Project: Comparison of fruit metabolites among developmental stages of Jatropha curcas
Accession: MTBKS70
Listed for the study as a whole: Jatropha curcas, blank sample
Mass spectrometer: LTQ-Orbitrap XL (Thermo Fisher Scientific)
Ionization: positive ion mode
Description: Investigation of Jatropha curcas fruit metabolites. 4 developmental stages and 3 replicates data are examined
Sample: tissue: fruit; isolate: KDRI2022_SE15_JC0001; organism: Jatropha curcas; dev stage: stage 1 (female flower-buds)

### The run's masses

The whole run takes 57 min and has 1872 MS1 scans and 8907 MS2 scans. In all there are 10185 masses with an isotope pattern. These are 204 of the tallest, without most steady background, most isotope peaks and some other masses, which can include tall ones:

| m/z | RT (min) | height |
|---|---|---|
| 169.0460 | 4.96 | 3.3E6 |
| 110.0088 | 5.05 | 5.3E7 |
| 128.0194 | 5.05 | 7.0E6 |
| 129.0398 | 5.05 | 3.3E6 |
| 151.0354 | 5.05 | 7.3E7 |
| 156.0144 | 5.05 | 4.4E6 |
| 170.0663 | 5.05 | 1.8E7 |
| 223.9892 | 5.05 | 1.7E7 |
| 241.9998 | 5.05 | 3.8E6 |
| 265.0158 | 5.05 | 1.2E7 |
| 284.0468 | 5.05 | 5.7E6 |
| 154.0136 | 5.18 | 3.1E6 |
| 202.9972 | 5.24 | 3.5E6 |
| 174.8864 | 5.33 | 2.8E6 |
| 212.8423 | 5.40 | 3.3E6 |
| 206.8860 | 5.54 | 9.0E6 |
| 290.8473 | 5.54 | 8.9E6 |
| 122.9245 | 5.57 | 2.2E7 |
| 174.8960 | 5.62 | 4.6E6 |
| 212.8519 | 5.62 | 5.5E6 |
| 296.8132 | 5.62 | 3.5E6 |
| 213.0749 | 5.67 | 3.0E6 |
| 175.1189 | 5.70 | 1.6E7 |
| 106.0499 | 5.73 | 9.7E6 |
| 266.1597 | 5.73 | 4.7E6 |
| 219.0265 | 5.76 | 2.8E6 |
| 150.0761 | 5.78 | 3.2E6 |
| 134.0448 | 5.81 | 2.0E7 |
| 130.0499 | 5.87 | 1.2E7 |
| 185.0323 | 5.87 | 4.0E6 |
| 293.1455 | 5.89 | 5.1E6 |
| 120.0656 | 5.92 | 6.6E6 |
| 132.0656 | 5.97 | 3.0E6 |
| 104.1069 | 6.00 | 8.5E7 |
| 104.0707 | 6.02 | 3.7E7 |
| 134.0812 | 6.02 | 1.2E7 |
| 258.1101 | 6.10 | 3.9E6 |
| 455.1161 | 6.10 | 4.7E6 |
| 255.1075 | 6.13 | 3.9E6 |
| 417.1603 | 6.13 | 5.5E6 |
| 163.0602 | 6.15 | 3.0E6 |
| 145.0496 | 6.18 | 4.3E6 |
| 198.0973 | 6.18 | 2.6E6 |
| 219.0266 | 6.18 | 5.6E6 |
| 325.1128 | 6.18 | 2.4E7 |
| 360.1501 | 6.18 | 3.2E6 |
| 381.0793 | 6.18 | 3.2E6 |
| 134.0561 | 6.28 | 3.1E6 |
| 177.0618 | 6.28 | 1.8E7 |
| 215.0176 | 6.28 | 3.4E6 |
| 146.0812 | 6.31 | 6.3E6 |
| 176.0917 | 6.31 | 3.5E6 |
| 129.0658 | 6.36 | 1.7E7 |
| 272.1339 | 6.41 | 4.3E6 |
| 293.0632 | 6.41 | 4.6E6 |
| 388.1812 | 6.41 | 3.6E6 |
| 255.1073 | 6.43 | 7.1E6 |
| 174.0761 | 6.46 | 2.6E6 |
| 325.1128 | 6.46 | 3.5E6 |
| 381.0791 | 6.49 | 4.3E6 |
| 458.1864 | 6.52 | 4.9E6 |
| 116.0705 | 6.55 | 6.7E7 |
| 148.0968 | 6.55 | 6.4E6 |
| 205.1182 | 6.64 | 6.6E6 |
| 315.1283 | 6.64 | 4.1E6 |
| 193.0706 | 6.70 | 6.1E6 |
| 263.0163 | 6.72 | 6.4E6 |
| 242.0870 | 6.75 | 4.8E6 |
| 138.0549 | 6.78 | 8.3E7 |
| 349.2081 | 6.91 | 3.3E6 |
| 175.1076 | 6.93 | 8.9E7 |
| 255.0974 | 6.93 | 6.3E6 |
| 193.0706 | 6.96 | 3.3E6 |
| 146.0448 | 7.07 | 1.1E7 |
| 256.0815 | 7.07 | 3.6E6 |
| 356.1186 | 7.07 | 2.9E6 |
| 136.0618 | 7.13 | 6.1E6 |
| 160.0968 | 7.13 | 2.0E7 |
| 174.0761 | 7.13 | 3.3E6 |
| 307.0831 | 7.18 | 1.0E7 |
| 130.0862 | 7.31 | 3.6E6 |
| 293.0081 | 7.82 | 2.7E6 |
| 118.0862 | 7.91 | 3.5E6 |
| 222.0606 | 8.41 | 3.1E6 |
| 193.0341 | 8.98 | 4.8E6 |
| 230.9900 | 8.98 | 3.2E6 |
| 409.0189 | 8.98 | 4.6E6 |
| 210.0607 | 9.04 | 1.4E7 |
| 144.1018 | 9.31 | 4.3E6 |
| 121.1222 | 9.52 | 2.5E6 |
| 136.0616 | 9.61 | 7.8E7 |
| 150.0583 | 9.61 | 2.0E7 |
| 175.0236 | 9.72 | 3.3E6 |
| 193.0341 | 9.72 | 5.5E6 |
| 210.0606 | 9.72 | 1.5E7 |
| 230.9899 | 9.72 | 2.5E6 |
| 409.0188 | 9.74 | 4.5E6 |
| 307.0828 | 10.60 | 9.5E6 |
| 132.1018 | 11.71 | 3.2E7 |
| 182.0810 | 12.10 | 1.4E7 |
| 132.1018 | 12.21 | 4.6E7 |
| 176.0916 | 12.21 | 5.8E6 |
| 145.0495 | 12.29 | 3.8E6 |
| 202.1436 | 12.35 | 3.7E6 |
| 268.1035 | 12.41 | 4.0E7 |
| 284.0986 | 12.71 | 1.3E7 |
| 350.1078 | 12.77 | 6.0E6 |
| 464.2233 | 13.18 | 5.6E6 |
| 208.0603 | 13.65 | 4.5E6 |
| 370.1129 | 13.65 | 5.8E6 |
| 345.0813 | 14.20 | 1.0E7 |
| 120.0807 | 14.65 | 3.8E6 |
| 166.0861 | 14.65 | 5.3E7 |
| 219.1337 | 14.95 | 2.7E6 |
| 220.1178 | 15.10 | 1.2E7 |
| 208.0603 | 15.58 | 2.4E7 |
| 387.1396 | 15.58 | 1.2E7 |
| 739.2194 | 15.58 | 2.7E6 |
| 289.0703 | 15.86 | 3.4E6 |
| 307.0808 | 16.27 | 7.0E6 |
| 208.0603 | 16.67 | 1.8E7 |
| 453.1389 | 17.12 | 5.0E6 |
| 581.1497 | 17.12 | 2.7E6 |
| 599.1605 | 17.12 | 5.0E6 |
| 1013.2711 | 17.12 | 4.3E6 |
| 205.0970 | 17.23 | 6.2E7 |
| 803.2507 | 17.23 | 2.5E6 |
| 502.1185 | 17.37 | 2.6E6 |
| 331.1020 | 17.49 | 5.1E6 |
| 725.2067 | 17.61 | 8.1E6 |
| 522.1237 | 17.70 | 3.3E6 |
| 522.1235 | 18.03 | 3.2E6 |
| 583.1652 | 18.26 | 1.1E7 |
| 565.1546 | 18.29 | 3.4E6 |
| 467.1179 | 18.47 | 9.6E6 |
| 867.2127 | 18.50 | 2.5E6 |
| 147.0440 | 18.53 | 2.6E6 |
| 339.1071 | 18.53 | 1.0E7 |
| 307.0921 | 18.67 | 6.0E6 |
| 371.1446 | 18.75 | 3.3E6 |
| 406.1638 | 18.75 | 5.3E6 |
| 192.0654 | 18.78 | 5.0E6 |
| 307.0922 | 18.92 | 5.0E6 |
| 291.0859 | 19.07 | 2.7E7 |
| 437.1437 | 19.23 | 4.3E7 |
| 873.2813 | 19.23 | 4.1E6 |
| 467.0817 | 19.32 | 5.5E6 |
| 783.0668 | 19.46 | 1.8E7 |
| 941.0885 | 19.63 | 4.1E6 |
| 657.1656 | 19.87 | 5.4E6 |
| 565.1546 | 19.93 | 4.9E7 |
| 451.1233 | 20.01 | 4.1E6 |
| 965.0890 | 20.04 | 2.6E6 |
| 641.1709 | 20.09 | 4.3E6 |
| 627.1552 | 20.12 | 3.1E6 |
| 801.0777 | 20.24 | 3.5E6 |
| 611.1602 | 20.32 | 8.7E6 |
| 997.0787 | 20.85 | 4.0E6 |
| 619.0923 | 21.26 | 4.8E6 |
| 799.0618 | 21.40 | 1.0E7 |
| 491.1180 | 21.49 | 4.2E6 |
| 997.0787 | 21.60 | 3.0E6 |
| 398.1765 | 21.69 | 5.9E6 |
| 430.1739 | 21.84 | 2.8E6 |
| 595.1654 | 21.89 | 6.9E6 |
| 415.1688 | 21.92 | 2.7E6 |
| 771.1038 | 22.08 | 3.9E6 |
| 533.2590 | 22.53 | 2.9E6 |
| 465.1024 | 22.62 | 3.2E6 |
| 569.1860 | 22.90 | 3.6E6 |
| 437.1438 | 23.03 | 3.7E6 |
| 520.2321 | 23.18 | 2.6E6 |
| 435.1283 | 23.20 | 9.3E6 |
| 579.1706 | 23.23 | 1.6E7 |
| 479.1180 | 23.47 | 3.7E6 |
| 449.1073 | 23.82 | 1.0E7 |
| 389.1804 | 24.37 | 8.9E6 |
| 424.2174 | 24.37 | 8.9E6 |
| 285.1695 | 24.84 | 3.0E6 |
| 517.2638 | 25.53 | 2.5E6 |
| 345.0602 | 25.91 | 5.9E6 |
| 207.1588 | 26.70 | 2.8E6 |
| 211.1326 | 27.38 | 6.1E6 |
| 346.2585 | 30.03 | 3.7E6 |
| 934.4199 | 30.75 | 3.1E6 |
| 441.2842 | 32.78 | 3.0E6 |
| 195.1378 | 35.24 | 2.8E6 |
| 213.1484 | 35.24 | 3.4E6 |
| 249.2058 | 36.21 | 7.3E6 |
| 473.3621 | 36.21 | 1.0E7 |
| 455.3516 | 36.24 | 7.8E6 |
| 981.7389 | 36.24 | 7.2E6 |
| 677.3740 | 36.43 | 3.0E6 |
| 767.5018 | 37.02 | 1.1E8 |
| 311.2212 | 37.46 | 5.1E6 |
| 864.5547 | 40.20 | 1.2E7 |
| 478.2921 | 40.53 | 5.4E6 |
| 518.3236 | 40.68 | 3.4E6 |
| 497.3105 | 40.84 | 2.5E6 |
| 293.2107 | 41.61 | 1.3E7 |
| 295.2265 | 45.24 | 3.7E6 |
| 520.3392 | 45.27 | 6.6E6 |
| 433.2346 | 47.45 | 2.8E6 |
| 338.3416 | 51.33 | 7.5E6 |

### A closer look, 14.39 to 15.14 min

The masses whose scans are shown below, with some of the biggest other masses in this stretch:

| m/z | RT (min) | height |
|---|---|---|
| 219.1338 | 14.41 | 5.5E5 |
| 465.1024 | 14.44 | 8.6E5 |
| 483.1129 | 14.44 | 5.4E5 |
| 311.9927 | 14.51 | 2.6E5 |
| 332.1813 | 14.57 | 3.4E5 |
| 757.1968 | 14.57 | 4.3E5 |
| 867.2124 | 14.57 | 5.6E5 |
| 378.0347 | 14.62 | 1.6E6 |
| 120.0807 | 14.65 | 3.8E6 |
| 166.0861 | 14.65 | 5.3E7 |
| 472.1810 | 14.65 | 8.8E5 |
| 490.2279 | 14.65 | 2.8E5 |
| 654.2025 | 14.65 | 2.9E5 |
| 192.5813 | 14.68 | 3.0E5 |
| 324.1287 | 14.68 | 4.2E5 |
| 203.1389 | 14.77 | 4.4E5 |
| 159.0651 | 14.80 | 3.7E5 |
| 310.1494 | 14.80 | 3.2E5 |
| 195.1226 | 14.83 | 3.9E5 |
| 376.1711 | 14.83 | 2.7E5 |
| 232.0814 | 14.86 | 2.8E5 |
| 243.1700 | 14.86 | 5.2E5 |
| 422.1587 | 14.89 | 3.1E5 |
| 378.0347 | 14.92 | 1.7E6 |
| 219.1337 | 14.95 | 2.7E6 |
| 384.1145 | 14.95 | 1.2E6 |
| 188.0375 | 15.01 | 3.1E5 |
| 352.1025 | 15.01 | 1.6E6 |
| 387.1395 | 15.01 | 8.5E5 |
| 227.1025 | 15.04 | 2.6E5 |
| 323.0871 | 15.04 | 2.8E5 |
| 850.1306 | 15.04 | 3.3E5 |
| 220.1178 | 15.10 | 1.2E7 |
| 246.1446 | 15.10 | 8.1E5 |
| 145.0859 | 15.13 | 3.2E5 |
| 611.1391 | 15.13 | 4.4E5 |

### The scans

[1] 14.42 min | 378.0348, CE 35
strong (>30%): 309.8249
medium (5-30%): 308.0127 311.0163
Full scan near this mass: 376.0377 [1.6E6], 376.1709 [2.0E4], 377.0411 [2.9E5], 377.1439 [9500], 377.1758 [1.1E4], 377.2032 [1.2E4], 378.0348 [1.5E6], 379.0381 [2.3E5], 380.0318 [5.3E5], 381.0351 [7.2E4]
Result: Likely inorganic or metal-containing ion. This scan alone may not settle the call. (p = 0.78)

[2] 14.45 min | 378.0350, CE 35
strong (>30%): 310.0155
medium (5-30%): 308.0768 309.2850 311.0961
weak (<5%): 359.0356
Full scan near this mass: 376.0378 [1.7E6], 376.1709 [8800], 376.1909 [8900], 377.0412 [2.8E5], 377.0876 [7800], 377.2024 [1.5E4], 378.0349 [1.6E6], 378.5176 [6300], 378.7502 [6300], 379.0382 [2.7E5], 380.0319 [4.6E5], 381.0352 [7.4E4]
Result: Likely inorganic or metal-containing ion. This scan alone may not settle the call. (p = 0.78)

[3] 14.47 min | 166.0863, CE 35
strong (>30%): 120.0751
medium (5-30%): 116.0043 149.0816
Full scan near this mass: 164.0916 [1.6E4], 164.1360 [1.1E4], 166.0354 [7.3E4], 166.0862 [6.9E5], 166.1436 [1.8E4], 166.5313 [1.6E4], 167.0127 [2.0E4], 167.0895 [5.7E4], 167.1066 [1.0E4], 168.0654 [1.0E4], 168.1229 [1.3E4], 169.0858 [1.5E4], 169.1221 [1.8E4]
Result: Tentative composition C9H12NO2+. This scan alone may not settle the call. Some main peaks are unassigned, so the spectrum may be mixed.

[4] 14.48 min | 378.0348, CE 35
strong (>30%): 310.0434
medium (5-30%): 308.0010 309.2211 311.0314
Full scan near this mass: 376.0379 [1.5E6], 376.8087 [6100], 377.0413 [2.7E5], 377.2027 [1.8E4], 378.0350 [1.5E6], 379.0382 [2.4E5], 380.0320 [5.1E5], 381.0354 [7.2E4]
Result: Likely inorganic or metal-containing ion. This scan alone may not settle the call. (p = 0.78)

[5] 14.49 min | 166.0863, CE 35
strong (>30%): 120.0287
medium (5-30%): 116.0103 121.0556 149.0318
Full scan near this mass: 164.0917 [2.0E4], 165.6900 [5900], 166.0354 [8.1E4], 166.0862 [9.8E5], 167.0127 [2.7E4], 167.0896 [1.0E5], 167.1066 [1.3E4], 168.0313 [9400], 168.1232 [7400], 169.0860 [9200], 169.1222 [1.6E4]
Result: Tentative composition C9H12NO2+. This scan alone may not settle the call. Some main peaks are unassigned, so the spectrum may be mixed.

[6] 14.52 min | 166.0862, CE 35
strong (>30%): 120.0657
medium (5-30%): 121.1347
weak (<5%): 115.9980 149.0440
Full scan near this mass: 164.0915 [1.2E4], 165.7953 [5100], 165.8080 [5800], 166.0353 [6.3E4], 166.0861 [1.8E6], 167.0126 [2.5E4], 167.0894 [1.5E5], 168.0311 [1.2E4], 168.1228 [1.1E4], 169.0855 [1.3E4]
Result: Tentative composition C9H12NO2+. This scan alone may not settle the call. Some main peaks are unassigned, so the spectrum may be mixed.

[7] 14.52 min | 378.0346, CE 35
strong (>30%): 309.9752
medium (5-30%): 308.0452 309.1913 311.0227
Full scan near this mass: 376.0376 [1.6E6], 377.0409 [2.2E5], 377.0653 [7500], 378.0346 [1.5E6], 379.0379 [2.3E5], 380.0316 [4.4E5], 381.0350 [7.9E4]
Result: Likely inorganic or metal-containing ion. This scan alone may not settle the call. (p = 0.78)

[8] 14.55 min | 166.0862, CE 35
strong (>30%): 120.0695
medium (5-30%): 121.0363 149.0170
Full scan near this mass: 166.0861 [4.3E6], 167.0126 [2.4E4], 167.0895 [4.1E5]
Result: Tentative composition C9H12NO2+. This scan alone may not settle the call. Some main peaks are unassigned, so the spectrum may be mixed.

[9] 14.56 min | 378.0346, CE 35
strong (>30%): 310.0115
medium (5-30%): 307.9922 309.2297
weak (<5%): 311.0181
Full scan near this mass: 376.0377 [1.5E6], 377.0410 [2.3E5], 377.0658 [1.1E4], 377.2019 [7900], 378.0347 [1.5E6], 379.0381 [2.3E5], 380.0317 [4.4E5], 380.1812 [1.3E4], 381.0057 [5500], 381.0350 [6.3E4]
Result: Likely inorganic or metal-containing ion. This scan alone may not settle the call. (p = 0.78)

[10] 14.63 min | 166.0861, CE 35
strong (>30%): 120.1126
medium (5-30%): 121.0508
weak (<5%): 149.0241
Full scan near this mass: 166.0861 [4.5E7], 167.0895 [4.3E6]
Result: Ion formula C9H12NO2+; adduct and structure open. This scan alone may not settle the call. Some main peaks are unassigned, so the spectrum may be mixed.

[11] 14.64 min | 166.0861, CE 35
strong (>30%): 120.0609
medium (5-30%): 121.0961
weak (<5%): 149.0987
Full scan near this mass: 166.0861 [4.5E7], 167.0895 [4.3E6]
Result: Ion formula C9H12NO2+; adduct and structure open. This scan alone may not settle the call. Some main peaks are unassigned, so the spectrum may be mixed.

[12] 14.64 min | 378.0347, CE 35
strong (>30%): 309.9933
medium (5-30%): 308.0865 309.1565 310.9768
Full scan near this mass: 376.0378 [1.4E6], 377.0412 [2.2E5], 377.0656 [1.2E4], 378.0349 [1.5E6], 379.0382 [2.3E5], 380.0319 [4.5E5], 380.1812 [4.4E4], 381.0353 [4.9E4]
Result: Likely inorganic or metal-containing ion. (p = 0.80)

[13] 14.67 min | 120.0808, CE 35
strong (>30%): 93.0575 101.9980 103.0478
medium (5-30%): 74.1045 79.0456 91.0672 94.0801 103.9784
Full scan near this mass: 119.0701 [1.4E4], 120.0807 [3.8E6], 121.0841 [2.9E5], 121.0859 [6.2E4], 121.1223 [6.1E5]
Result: Tentative composition C8H10N+. Possibly formed in the source. Some main peaks are unassigned, so the spectrum may be mixed.

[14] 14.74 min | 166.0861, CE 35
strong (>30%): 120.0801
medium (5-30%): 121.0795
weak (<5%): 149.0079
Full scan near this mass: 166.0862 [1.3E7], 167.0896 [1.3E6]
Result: Ion formula C9H12NO2+; adduct and structure open. (p = 1.00).
Peak assignments: 120.0801: C8H10N+ (loss of CH2O2)
Chance of each structure for C9H11NO2 [M+H]+: Phenylalanine, NC(Cc1ccccc1)C(=O)O: 0.17; something else: 0.83

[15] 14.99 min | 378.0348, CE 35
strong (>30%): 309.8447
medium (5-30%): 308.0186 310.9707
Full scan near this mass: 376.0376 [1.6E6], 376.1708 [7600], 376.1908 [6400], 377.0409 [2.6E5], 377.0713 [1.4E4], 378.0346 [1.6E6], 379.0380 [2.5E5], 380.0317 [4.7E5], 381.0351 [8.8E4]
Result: Likely inorganic or metal-containing ion. This scan alone may not settle the call. (p = 0.78)

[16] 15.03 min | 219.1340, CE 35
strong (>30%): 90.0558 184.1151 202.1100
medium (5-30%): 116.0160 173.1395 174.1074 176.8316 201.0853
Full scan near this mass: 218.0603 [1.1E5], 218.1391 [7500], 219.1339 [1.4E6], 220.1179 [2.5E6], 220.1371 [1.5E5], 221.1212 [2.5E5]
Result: Tentative composition C9H19N2O4+. This spectrum alone may not be enough to confirm it.

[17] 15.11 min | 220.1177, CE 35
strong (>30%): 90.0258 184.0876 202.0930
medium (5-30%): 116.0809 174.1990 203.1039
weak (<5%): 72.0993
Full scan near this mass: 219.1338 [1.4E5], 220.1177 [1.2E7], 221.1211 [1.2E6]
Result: Ion formula C9H18NO5+; adduct and structure open. This scan alone may not settle the call. Some main peaks are unassigned, so the spectrum may be mixed.

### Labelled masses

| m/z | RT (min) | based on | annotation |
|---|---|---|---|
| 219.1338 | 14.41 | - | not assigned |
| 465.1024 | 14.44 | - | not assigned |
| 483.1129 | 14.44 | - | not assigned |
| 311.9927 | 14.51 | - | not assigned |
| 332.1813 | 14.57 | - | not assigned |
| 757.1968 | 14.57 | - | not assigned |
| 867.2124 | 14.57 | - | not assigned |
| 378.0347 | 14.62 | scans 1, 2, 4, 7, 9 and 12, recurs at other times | probably an inorganic or metal-containing ion (perhaps background, or a peak's tail) |
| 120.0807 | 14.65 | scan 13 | tentatively C8H10N+ (the spectrum may be mixed) |
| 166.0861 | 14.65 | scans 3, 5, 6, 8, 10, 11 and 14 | tentatively C9H12NO2+ (the spectrum may be mixed) |
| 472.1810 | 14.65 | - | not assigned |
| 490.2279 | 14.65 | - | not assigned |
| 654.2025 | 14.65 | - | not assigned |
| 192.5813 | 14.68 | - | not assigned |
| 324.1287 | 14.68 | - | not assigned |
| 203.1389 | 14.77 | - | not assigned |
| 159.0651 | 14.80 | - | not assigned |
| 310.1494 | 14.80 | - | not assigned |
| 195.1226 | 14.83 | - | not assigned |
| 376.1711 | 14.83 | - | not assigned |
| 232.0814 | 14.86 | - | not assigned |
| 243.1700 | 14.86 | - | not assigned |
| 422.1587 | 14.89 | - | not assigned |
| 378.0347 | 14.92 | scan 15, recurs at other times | probably an inorganic or metal-containing ion (perhaps background, or a peak's tail) |
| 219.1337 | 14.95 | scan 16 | tentatively C9H19N2O4+ |
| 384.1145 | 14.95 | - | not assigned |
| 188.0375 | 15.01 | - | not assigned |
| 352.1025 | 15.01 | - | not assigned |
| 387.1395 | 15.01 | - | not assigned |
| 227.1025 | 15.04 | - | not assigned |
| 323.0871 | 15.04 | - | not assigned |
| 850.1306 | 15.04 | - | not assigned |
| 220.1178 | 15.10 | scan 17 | probably C9H18NO5+ (the spectrum may be mixed) |
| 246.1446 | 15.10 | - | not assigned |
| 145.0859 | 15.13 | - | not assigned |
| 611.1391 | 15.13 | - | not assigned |